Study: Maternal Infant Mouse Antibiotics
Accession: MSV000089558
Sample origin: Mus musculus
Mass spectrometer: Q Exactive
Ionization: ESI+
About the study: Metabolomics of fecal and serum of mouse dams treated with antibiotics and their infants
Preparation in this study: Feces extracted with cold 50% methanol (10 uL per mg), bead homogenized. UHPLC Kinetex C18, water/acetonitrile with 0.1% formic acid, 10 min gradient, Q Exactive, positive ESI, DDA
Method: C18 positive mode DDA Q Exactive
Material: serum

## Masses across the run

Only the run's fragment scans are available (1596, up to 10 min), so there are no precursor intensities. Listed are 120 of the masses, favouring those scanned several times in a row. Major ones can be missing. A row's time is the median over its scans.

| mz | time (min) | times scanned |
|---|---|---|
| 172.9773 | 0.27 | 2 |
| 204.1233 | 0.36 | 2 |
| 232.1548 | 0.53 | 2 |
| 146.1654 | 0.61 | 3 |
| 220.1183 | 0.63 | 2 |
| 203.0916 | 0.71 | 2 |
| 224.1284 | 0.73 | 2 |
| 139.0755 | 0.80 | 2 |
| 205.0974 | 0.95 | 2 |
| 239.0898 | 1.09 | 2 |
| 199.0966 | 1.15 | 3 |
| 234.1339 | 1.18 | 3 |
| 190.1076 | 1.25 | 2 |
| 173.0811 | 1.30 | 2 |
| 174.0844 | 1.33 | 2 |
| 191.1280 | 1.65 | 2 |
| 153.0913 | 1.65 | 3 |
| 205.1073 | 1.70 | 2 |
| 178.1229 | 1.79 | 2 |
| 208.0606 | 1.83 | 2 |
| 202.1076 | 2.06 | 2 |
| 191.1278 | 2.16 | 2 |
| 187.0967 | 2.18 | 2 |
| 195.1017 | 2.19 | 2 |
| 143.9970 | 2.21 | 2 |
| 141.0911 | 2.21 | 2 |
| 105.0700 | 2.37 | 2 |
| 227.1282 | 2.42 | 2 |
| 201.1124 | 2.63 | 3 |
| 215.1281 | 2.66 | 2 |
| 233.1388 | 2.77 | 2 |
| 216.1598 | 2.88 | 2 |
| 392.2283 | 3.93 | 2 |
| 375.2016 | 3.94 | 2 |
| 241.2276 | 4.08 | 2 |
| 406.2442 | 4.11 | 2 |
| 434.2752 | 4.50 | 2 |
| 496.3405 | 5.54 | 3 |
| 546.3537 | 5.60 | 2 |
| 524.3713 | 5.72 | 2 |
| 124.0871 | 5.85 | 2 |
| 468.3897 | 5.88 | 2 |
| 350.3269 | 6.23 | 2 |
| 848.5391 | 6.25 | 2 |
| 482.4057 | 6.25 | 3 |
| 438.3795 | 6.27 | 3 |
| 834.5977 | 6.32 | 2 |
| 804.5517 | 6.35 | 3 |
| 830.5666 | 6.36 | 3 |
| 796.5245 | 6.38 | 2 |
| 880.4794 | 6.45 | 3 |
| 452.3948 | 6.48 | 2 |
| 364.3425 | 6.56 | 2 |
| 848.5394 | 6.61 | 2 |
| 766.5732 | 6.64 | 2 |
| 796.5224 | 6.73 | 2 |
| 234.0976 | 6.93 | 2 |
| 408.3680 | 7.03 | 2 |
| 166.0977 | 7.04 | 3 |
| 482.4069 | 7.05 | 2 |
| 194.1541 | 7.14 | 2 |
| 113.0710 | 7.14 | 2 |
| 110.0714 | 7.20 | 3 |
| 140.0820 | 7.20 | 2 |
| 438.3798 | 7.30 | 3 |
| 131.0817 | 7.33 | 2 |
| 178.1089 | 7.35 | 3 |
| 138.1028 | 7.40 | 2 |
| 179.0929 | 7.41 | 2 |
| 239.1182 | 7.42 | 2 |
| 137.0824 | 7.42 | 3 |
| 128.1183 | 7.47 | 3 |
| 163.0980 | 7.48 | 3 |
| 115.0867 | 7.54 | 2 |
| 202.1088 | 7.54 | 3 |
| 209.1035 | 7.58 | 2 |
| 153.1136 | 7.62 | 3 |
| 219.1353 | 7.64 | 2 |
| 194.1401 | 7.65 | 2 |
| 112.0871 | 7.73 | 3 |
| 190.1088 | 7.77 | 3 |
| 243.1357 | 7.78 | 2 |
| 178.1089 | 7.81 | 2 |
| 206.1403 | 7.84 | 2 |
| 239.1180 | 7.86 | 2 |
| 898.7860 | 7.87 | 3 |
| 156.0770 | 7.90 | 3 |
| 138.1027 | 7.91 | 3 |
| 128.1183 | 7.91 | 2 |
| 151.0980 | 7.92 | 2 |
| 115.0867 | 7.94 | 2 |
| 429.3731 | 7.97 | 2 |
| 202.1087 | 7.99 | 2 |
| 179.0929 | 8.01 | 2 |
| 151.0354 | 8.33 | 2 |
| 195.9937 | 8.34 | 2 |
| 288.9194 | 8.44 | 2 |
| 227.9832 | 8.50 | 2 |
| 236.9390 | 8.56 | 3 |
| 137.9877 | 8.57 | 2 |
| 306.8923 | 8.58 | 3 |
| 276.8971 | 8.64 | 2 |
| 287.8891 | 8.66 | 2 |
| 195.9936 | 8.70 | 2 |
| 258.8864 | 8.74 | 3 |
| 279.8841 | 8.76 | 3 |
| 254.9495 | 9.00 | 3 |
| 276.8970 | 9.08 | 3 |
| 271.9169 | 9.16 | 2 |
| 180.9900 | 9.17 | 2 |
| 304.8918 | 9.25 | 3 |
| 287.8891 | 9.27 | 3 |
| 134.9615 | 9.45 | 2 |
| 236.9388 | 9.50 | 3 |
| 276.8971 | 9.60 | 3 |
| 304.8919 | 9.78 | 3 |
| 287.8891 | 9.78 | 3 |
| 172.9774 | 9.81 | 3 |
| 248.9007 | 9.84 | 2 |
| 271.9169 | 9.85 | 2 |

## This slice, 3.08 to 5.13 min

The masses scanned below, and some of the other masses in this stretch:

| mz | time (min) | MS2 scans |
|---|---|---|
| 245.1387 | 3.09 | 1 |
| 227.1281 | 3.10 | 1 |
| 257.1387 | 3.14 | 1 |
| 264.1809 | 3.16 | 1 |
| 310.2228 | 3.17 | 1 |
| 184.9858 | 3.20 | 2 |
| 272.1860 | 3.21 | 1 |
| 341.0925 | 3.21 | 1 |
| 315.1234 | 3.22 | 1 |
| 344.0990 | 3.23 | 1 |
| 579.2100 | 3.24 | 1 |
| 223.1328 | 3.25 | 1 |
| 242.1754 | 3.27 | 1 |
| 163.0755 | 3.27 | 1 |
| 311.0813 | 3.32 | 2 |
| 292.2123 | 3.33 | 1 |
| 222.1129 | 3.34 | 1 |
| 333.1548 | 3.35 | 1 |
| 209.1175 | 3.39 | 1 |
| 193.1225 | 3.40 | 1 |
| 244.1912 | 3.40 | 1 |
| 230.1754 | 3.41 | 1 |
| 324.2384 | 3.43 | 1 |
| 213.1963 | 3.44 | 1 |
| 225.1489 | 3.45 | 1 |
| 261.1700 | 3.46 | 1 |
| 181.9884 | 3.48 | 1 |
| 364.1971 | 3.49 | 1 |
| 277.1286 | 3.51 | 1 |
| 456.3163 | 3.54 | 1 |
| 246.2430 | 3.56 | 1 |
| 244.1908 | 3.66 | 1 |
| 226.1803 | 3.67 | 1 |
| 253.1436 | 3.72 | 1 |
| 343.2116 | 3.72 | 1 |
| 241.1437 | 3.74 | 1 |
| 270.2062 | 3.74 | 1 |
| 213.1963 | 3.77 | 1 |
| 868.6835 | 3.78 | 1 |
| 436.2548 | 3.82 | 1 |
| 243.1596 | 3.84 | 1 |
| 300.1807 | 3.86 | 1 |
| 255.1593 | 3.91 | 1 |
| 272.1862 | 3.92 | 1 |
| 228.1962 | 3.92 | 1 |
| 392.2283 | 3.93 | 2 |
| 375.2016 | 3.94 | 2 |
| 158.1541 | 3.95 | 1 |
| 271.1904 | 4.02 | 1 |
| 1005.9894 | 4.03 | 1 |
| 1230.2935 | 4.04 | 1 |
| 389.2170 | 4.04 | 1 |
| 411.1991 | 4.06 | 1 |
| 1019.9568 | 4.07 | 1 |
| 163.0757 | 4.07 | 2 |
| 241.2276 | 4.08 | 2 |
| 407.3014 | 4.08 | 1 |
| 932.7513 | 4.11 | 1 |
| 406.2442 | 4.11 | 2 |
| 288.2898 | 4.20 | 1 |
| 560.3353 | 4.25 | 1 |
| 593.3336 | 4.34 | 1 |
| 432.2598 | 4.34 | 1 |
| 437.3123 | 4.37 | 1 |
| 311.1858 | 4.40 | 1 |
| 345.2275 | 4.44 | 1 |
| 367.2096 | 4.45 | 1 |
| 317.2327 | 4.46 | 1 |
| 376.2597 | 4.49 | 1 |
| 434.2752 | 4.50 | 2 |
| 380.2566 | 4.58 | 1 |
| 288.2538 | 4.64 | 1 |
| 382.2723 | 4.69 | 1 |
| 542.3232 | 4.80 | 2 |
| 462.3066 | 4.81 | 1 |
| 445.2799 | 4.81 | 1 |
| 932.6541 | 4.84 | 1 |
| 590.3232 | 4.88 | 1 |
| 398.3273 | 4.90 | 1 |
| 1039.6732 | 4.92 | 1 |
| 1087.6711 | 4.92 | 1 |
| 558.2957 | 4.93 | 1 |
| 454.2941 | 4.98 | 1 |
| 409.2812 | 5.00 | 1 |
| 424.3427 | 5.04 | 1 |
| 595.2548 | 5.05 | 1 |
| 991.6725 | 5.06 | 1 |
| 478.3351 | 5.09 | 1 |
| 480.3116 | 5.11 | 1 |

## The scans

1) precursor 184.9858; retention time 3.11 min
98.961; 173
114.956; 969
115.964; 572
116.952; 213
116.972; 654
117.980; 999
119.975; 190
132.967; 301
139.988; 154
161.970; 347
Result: Reads as inorganic or metal-containing ion.

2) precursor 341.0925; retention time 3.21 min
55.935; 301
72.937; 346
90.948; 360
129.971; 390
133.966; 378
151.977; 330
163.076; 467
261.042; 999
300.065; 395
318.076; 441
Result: Likely iron adduct ion: FeC14H23NO5+.

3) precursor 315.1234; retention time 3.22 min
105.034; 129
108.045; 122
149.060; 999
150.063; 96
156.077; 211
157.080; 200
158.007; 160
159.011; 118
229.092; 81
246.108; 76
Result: C18H19O5+; most likely C18H18O5 as [M+H]+. No structure assigned.
Assigned peaks:
  149.060 = C9H9O2+
  105.034 = C7H5O+

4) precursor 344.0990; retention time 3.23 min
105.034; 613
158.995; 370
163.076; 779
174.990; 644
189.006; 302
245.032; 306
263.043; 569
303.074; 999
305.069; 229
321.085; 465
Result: Reads as metal adduct ion.

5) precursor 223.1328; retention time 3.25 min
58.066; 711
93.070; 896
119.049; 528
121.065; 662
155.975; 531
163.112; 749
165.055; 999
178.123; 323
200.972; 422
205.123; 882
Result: C13H19O3+; most likely C13H18O3 as [M+H]+. No structure assigned.
Assigned peaks:
  205.123 = C13H17O2+ loss of H2O
  165.055 = C9H9O3+ loss of C4H10
  163.112 = C11H15O+ loss of C2H4O2
  121.065 = C8H9O+
  119.049 = C8H7O+
  93.070 = C7H9+

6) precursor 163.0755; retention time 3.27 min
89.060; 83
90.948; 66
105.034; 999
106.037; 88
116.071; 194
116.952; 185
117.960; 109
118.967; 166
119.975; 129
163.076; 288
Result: Composition C10H11O2+; not identified further. Possibly formed in the source.
Assigned peaks:
  163.076 = C10H11O2+ (precursor)
  105.034 = C7H5O+ loss of C3H6O

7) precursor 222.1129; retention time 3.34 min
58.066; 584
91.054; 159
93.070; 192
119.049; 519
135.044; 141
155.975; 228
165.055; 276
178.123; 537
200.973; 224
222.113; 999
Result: Composition C12H16NO3+; not identified further.
Assigned peaks:
  222.113 = C12H16NO3+ (precursor)
  178.123 = C11H16NO+ loss of CO2
  165.055 = C9H9O3+ loss of C3H7N
  135.044 = C8H7O2+ loss of C4H9NO
  119.049 = C8H7O+
  93.070 = C7H9+
  91.054 = C7H7+
  58.066 = C3H8N+

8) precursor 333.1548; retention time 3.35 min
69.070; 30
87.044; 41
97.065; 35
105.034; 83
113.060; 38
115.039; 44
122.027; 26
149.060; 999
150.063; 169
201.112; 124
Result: Composition C15H25O8+; not identified further. Another ion of the same compound would help confirm this.
Assigned peaks:
  201.112 = C10H17O4+
  149.060 = C9H9O2+
  115.039 = C5H7O3+
  105.034 = C7H5O+
  87.044 = C4H7O2+

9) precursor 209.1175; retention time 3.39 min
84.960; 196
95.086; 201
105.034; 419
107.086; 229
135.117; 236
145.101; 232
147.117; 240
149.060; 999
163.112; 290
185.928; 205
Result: Composition C12H17O3+; not identified further.
Assigned peaks:
  163.112 = C11H15O+ loss of CH2O2
  149.060 = C9H9O2+ loss of C3H8O
  147.117 = C11H15+ loss of CH2O3
  145.101 = C11H13+ loss of CH2O2 + H2O
  135.117 = C10H15+ loss of C2H2O3
  107.086 = C8H11+
  105.034 = C7H5O+
  95.086 = C7H11+

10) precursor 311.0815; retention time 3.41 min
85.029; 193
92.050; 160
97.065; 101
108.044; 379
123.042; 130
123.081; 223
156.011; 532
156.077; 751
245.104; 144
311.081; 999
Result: Formula C12H14N4O4S, ion [M+H]+. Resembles Sulfadimethoxine (COc1cc(NS(=O)(=O)c2ccc(N)cc2)nc(OC)n1) but not peak for peak; possibly an isomer. Ambiguous: Sulfadoxine (COc1ncnc(NS(=O)(=O)c2ccc(N)cc2)c1OC) fits too. Compound class: Benzenoids / Benzene and substituted derivatives.
Assigned peaks:
  311.081 = C12H15N4O4S+ (precursor)
  245.104 = C12H13N4O2+ loss of H2O2S
  156.077 = C6H10N3O2+
  156.011 = C6H6NO2S+
  108.044 = C6H6NO+
  92.050 = C6H6N+

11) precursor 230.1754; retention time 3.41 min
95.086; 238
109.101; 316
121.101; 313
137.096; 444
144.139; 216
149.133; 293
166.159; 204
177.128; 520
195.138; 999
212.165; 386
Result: Composition C12H24NO3+; not identified further.
Assigned peaks:
  212.165 = C12H22NO2+ loss of H2O
  195.138 = C12H19O2+ loss of H2O + NH3
  177.128 = C12H17O+ loss of 2 H2O + NH3
  166.159 = C11H20N+ loss of CH2O2 + H2O
  149.133 = C11H17+
  144.139 = C8H18NO+ loss of C4H6O2
  137.096 = C9H13O+
  121.101 = C9H13+
  109.101 = C8H13+
  95.086 = C7H11+

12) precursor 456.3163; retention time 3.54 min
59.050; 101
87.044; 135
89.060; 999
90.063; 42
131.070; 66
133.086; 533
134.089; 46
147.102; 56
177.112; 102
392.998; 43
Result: C21H46NO9+; most likely C21H42O9 as [M+NH4]+. No structure assigned.
Assigned peaks:
  177.112 = C8H17O4+
  147.102 = C7H15O3+
  133.086 = C6H13O3+
  131.070 = C6H11O3+
  89.060 = C4H9O2+
  87.044 = C4H7O2+
  59.050 = C3H7O+

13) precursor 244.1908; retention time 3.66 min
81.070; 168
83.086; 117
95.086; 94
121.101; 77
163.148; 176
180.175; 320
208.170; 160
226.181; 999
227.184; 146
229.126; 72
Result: C13H26NO3+; most likely C13H25NO3 as [M+H]+. No structure assigned. Likely class: Fatty Acyls.
Structure candidates for C13H25NO3 [M+H]+, most likely first:
  13-amino-13-oxotridecanoic acid, NC(=O)CCCCCCCCCCCC(=O)O (in silico): 21%
  something else: 79%
Assigned peaks:
  226.181 = C13H24NO2+ loss of H2O
  208.170 = C13H22NO+ loss of 2 H2O
  180.175 = C12H22N+ loss of CH2O2 + H2O
  163.148 = C12H19+
  121.101 = C9H13+
  95.086 = C7H11+
  83.086 = C6H11+
  81.070 = C6H9+

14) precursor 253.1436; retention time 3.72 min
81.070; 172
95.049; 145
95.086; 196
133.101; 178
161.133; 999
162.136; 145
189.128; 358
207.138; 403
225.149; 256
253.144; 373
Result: Composition C14H21O4+; not identified further.
Assigned peaks:
  253.144 = C14H21O4+ (precursor)
  225.149 = C13H21O3+ loss of CO
  207.138 = C13H19O2+ loss of CH2O2
  189.128 = C13H17O+ loss of CH2O2 + H2O
  161.133 = C12H17+ loss of C2H4O4
  133.101 = C10H13+
  95.086 = C7H11+
  95.049 = C6H7O+
  81.070 = C6H9+

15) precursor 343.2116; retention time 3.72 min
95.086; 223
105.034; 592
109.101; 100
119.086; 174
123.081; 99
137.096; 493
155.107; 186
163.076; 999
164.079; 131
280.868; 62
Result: Tentative composition C18H31O6+.
Assigned peaks:
  163.076 = C10H11O2+
  155.107 = C9H15O2+
  137.096 = C9H13O+
  123.081 = C8H11O+
  119.086 = C9H11+
  109.101 = C8H13+
  105.034 = C7H5O+
  95.086 = C7H11+

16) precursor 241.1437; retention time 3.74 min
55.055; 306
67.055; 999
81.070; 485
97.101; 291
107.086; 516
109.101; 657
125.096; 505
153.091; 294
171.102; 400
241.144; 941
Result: C13H21O4+; most likely C13H20O4 as [M+H]+. No structure assigned.
Assigned peaks:
  241.144 = C13H21O4+ (precursor)
  171.102 = C9H15O3+ loss of C4H6O
  153.091 = C9H13O2+ loss of C4H8O2
  125.096 = C8H13O+
  109.101 = C8H13+
  107.086 = C8H11+
  97.101 = C7H13+
  81.070 = C6H9+
  67.055 = C5H7+
  55.055 = C4H7+

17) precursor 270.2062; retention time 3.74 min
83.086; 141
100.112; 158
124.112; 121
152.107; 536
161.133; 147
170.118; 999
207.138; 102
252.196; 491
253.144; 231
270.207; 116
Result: C15H28NO3+; most likely C15H27NO3 as [M+H]+. No structure assigned.
Assigned peaks:
  270.207 = C15H28NO3+ (precursor)
  252.196 = C15H26NO2+ loss of H2O
  207.138 = C13H19O2+
  170.118 = C9H16NO2+
  161.133 = C12H17+
  152.107 = C9H14NO+
  124.112 = C8H14N+
  100.112 = C6H14N+
  83.086 = C6H11+

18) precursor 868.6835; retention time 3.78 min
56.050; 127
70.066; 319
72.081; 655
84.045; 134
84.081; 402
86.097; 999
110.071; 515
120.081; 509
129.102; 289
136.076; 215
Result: Fragments with one fitting formula: 136.076 C8H10NO+, 129.102 C6H13N2O+, 120.081 C8H10N+, 110.071 C5H8N3+, 86.097 C5H12N+, 84.081 C5H10N+, 84.045 C4H6NO+, 72.081 C4H10N+, 70.066 C4H8N+, 56.050 C3H6N+.

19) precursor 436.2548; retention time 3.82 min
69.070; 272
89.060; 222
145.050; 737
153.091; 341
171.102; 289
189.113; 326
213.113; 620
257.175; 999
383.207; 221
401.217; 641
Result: C20H38NO9+; most likely C20H34O9 as [M+NH4]+. No structure assigned.
Assigned peaks:
  401.217 = C20H33O8+ loss of H2O + NH3
  383.207 = C20H31O7+ loss of 2 H2O + NH3
  257.175 = C14H25O4+
  213.113 = C11H17O4+
  189.113 = C9H17O4+
  171.102 = C9H15O3+
  153.091 = C9H13O2+
  145.050 = C6H9O4+
  89.060 = C4H9O2+
  69.070 = C5H9+

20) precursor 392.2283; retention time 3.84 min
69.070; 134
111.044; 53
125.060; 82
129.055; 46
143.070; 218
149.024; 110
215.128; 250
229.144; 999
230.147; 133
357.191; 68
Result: C18H34NO8+; most likely C18H30O8 as [M+NH4]+. No structure assigned. Likely class: Carboxylic acids and derivatives.
Structure candidates for C18H30O8 [M+NH4]+, most likely first:
  CC(C)(COC(=O)CCCCCC(=O)O)COC(=O)CCCCC(=O)O (in silico): 17%
  CC(CCOC(=O)CCCCC(=O)O)CCOC(=O)CCCCC(=O)O: 3%
  something else: 80%
Assigned peaks:
  357.191 = C18H29O7+ loss of H2O + NH3
  229.144 = C12H21O4+
  215.128 = C11H19O4+
  149.024 = C8H5O3+
  143.070 = C7H11O3+
  129.055 = C6H9O3+
  125.060 = C7H9O2+
  111.044 = C6H7O2+
  69.070 = C5H9+

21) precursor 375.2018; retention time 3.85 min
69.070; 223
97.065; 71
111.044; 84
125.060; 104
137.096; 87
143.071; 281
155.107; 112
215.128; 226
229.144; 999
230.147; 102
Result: Composition C18H31O8+; not identified further.
Assigned peaks:
  229.144 = C12H21O4+
  215.128 = C11H19O4+
  155.107 = C9H15O2+
  143.071 = C7H11O3+
  137.096 = C9H13O+
  125.060 = C7H9O2+
  111.044 = C6H7O2+
  97.065 = C6H9O+
  69.070 = C5H9+

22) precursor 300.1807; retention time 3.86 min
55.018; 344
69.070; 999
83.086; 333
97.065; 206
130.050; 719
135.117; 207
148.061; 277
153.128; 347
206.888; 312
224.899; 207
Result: Composition C15H26NO5+; not identified further. Likely class: Carboxylic acids and derivatives.
Assigned peaks:
  153.128 = C10H17O+
  148.061 = C5H10NO4+
  135.117 = C10H15+
  130.050 = C5H8NO3+
  97.065 = C6H9O+
  83.086 = C6H11+
  69.070 = C5H9+
  55.018 = C3H3O+

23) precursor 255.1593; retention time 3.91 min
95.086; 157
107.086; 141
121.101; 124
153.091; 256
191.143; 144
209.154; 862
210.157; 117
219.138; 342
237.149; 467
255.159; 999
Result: Level 3: related to the [M+H]+ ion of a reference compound, CC(C(=O)O)=C1CCC2(C)CCC(O)C(C)C2C1=O, with -C (-12.0000 Da). Likely C14H22O4, observed as [M+H]+. The scaffold is a hypothesis.
Assigned peaks:
  255.159 = C14H23O4+ (precursor)
  237.149 = C14H21O3+ loss of H2O
  219.138 = C14H19O2+ loss of 2 H2O
  209.154 = C13H21O2+ loss of CH2O2
  191.143 = C13H19O+ loss of CH2O2 + H2O
  121.101 = C9H13+
  107.086 = C8H11+
  95.086 = C7H11+

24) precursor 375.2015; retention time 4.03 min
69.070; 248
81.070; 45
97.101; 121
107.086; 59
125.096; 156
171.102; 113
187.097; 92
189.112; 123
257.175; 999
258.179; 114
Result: C18H31O8+; most likely C18H30O8 as [M+H]+. No structure assigned.
Structure candidates for C18H30O8 [M+H]+, most likely first:
  CC(C)(COC(=O)CCCCCCCC(=O)O)COC(=O)CCC(=O)O (in silico): 17%
  something else: 83%
Assigned peaks:
  257.175 = C14H25O4+
  189.112 = C9H17O4+
  187.097 = C9H15O4+
  171.102 = C9H15O3+
  125.096 = C8H13O+
  107.086 = C8H11+
  97.101 = C7H13+
  81.070 = C6H9+
  69.070 = C5H9+

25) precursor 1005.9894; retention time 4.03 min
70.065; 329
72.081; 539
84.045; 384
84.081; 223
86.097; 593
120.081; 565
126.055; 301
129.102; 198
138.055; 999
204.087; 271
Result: Fragments with one fitting formula: 138.055 C7H8NO2+, 129.102 C6H13N2O+, 126.055 C6H8NO2+, 120.081 C8H10N+, 86.097 C5H12N+, 84.081 C5H10N+, 84.045 C4H6NO+, 72.081 C4H10N+, 70.065 C4H8N+.

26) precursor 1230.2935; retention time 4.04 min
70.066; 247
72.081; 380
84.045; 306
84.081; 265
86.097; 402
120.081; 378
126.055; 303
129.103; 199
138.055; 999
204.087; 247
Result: Fragments with one fitting formula: 138.055 C7H8NO2+, 129.103 C6H13N2O+, 126.055 C6H8NO2+, 120.081 C8H10N+, 86.097 C5H12N+, 84.081 C5H10N+, 84.045 C4H6NO+, 72.081 C4H10N+, 70.066 C4H8N+.

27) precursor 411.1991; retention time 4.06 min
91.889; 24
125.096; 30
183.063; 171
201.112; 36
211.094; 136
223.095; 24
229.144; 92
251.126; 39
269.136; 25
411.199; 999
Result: C19H32NaO8+; most likely C19H32O8 as [M+Na]+. No structure assigned.
Assigned peaks:
  411.199 = C19H32NaO8+ (precursor)
  269.136 = C12H22NaO5+
  251.126 = C12H20NaO4+
  229.144 = C12H21O4+
  223.095 = C10H16NaO4+
  211.094 = C9H16NaO4+
  201.112 = C10H17O4+
  183.063 = C7H12NaO4+
  125.096 = C8H13O+

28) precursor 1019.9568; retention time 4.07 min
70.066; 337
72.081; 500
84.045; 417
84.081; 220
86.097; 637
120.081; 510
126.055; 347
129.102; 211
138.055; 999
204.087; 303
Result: Fragments with one fitting formula: 138.055 C7H8NO2+, 129.102 C6H13N2O+, 126.055 C6H8NO2+, 120.081 C8H10N+, 86.097 C5H12N+, 84.081 C5H10N+, 84.045 C4H6NO+, 72.081 C4H10N+, 70.066 C4H8N+.

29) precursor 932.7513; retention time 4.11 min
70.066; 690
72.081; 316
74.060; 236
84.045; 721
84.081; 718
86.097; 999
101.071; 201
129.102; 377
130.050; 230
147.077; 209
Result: Fragments with one fitting formula: 147.077 C5H11N2O3+, 130.050 C5H8NO3+, 129.102 C6H13N2O+, 101.071 C4H9N2O+, 86.097 C5H12N+, 84.081 C5H10N+, 84.045 C4H6NO+, 74.060 C3H8NO+, 72.081 C4H10N+, 70.066 C4H8N+.

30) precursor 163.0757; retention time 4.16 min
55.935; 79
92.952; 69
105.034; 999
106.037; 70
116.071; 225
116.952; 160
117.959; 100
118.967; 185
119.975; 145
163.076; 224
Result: Composition C10H11O2+; not identified further.
Structure candidates for C10H10O2 [M+H]+, most likely first:
  Benzoylacetone, CC(=O)CC(=O)c1ccccc1: 34%
  Allyl benzoate, C=CCOC(=O)c1ccccc1: 18%
  something else: 48%
Assigned peaks:
  163.076 = C10H11O2+ (precursor)
  105.034 = C7H5O+ loss of C3H6O

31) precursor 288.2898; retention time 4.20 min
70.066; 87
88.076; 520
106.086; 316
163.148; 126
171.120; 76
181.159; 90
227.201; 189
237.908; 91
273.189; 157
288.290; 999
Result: Composition C17H38NO2+; not identified further.
Structure candidates for C17H34O2 [M+NH4]+, most likely first:
  Methyl hexadecanoate, CCCCCCCCCCCCCCCC(=O)OC: 26%
  FA 17:0, CCCCCCCCCCCCCCCCC(=O)O: 13%
  something else: 61%
Assigned peaks:
  288.290 = C17H38NO2+ (precursor)
  106.086 = C4H12NO2+
  88.076 = C4H10NO+
  70.066 = C4H8N+

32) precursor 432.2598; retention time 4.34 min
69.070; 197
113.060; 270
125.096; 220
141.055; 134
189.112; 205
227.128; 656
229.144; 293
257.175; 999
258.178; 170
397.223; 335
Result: C21H38NO8+; most likely C21H34O8 as [M+NH4]+. No structure assigned.
Assigned peaks:
  397.223 = C21H33O7+ loss of H2O + NH3
  257.175 = C14H25O4+
  229.144 = C12H21O4+
  227.128 = C12H19O4+
  189.112 = C9H17O4+
  141.055 = C7H9O3+
  125.096 = C8H13O+
  113.060 = C6H9O2+
  69.070 = C5H9+

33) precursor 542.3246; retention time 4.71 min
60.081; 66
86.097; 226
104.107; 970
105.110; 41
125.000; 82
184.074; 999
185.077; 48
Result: Lipid: LPC 20:5 (C28H48NO7P, [M+H]+). The chain is known only by its carbons and double bonds.
Assigned peaks:
  184.074 = C5H15NO4P+
  125.000 = C2H6O4P+
  104.107 = C5H14NO+
  86.097 = C5H12N+
  60.081 = C3H10N+

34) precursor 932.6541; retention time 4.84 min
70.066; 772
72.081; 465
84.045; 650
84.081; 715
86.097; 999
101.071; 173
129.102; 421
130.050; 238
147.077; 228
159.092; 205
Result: Fragments with one fitting formula: 159.092 C10H11N2+, 147.077 C5H11N2O3+, 130.050 C5H8NO3+, 129.102 C6H13N2O+, 101.071 C4H9N2O+, 86.097 C5H12N+, 84.081 C5H10N+, 84.045 C4H6NO+, 72.081 C4H10N+, 70.066 C4H8N+.

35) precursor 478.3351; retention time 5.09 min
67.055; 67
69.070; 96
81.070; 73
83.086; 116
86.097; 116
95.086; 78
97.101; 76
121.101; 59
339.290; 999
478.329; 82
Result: Formula C28H47NO3S ([M+H]+), rings plus double bonds: 6. No structure assigned.
Assigned peaks:
  339.290 = C21H39O3+
  121.101 = C9H13+
  97.101 = C7H13+
  95.086 = C7H11+
  86.097 = C5H12N+
  83.086 = C6H11+
  81.070 = C6H9+
  69.070 = C5H9+
  67.055 = C5H7+

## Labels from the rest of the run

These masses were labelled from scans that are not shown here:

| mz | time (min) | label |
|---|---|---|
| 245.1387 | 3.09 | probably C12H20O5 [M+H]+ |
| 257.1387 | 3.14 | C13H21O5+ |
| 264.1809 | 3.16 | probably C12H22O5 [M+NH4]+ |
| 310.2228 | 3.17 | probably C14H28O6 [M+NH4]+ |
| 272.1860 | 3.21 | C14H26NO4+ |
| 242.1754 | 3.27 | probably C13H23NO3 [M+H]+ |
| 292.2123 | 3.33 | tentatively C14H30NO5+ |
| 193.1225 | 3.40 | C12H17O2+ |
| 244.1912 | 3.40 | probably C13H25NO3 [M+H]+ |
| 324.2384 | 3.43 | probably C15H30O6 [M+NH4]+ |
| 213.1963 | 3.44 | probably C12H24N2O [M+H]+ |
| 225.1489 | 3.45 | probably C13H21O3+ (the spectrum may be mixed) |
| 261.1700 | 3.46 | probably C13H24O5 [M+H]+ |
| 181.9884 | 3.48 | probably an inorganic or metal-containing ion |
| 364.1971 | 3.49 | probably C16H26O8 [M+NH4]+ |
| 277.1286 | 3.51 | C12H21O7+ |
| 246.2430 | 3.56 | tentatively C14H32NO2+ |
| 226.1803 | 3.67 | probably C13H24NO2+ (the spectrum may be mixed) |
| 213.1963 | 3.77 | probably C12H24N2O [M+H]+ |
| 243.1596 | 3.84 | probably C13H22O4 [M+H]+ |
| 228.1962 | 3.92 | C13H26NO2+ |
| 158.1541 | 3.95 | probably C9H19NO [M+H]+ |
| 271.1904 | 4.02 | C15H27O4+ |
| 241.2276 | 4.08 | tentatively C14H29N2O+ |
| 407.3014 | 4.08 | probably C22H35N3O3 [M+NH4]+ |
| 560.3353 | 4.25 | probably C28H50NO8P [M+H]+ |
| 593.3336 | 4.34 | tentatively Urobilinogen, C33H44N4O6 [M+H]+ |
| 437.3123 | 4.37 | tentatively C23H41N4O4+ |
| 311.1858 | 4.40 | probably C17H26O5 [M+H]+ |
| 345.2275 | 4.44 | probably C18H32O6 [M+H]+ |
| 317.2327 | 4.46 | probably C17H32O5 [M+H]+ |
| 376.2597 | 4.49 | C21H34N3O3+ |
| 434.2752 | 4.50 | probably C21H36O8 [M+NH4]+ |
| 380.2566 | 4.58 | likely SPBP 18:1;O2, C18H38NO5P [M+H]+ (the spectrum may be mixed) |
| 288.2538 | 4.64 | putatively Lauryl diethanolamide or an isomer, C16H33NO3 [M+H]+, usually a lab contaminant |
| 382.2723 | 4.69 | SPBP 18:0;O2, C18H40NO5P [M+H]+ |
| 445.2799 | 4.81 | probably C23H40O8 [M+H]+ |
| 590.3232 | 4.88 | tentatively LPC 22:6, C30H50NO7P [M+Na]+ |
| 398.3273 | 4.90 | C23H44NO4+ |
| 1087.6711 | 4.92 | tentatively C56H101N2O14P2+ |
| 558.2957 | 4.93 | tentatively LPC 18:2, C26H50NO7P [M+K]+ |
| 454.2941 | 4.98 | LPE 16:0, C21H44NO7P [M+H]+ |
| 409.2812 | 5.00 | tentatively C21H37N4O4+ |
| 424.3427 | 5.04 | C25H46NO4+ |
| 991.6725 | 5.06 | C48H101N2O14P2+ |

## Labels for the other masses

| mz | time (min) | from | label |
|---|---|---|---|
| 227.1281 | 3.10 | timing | probably [M+H-H2O]+ of the molecule that gives 245.1387 (C12H20O5) |
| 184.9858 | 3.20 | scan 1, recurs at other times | probably an inorganic or metal-containing ion (perhaps background, or a peak's tail) |
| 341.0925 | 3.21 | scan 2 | probably an iron adduct ion |
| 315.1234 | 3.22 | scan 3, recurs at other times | probably C18H18O5 [M+H]+ (perhaps background, or a peak's tail) |
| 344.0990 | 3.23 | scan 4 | probably a metal adduct ion |
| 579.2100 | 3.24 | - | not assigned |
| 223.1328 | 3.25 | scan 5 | probably C13H18O3 [M+H]+ |
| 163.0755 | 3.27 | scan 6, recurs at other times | C10H11O2+ (perhaps background, or a peak's tail) |
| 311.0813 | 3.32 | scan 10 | tentatively Sulfadimethoxine or an isomer, C12H14N4O4S [M+H]+, often an added standard |
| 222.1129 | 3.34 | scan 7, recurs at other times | C12H16NO3+ (perhaps background, or a peak's tail) |
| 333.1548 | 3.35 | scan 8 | probably C15H25O8+ |
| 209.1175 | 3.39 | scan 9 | C12H17O3+ |
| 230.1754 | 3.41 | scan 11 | C12H24NO3+ |
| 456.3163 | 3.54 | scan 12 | probably C21H42O9 [M+NH4]+ |
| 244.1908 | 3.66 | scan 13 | probably C13H25NO3 [M+H]+ |
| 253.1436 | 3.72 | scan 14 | C14H21O4+ |
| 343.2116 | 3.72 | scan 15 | tentatively C18H31O6+ |
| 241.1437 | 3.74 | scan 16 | probably C13H20O4 [M+H]+ |
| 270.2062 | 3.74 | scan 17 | probably C15H27NO3 [M+H]+ |
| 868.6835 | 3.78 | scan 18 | not assigned |
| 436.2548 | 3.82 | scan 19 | probably C20H34O9 [M+NH4]+ |
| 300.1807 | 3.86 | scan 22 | C15H26NO5+ |
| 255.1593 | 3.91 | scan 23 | probably C14H22O4 [M+H]+ |
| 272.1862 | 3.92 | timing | probably [M+NH4]+ of the molecule that gives 255.1593 (C14H22O4) |
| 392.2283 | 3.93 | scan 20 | probably C18H30O8 [M+NH4]+ |
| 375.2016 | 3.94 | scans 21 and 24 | probably C18H30O8 [M+H]+ |
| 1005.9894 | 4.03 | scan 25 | not assigned |
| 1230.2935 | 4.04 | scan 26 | not assigned |
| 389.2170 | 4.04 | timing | probably [M+H]+ of the molecule that gives 411.1991 (C19H32O8) |
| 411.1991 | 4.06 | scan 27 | probably C19H32O8 [M+Na]+ |
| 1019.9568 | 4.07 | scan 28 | not assigned |
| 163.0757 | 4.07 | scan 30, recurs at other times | C10H11O2+ (perhaps background, or a peak's tail) |
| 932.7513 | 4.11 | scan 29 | not assigned |
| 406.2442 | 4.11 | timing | probably [M+NH4]+ of the molecule that gives 411.1991 (C19H32O8) |
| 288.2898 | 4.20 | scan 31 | C17H38NO2+ |
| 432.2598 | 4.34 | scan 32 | probably C21H34O8 [M+NH4]+ |
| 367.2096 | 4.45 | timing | probably [M+Na]+ of the molecule that gives 345.2275 (C18H32O6) |
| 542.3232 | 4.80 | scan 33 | LPC 20:5, C28H48NO7P [M+H]+ |
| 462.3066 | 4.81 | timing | probably [M+NH4]+ of the molecule that gives 445.2799 (C23H40O8) |
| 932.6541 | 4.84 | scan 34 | not assigned |
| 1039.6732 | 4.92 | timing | probably [2M+H]+ of the molecule that gives 558.2957 (tentatively LPC 18:2) |
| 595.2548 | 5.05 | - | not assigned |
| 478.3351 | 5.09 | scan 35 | probably C28H47NO3S [M+H]+ |
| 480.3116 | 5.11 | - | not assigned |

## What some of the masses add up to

- At 3.09 min, 2 masses probably come from one molecule, C12H20O5: 245.1387 [M+H]+ and 227.1281 [M+H-H2O]+.
- At 3.91 min, 2 masses probably come from one molecule, C14H22O4: 255.1593 [M+H]+ and 272.1862 [M+NH4]+.
- At 4.06 min, 3 masses probably come from one molecule, C19H32O8: 411.1991 [M+Na]+, 389.2170 [M+H]+ and 406.2442 [M+NH4]+.
- At 4.44 min, 2 masses probably come from one molecule, C18H32O6: 345.2275 [M+H]+ and 367.2096 [M+Na]+.
- At 4.81 min, 2 masses probably come from one molecule, C23H40O8: 445.2799 [M+H]+ and 462.3066 [M+NH4]+.
- At 4.93 min, 2 masses probably come from one molecule, tentatively LPC 18:2 (C26H50NO7P): 558.2957 [M+K]+ and 1039.6732 [2M+H]+.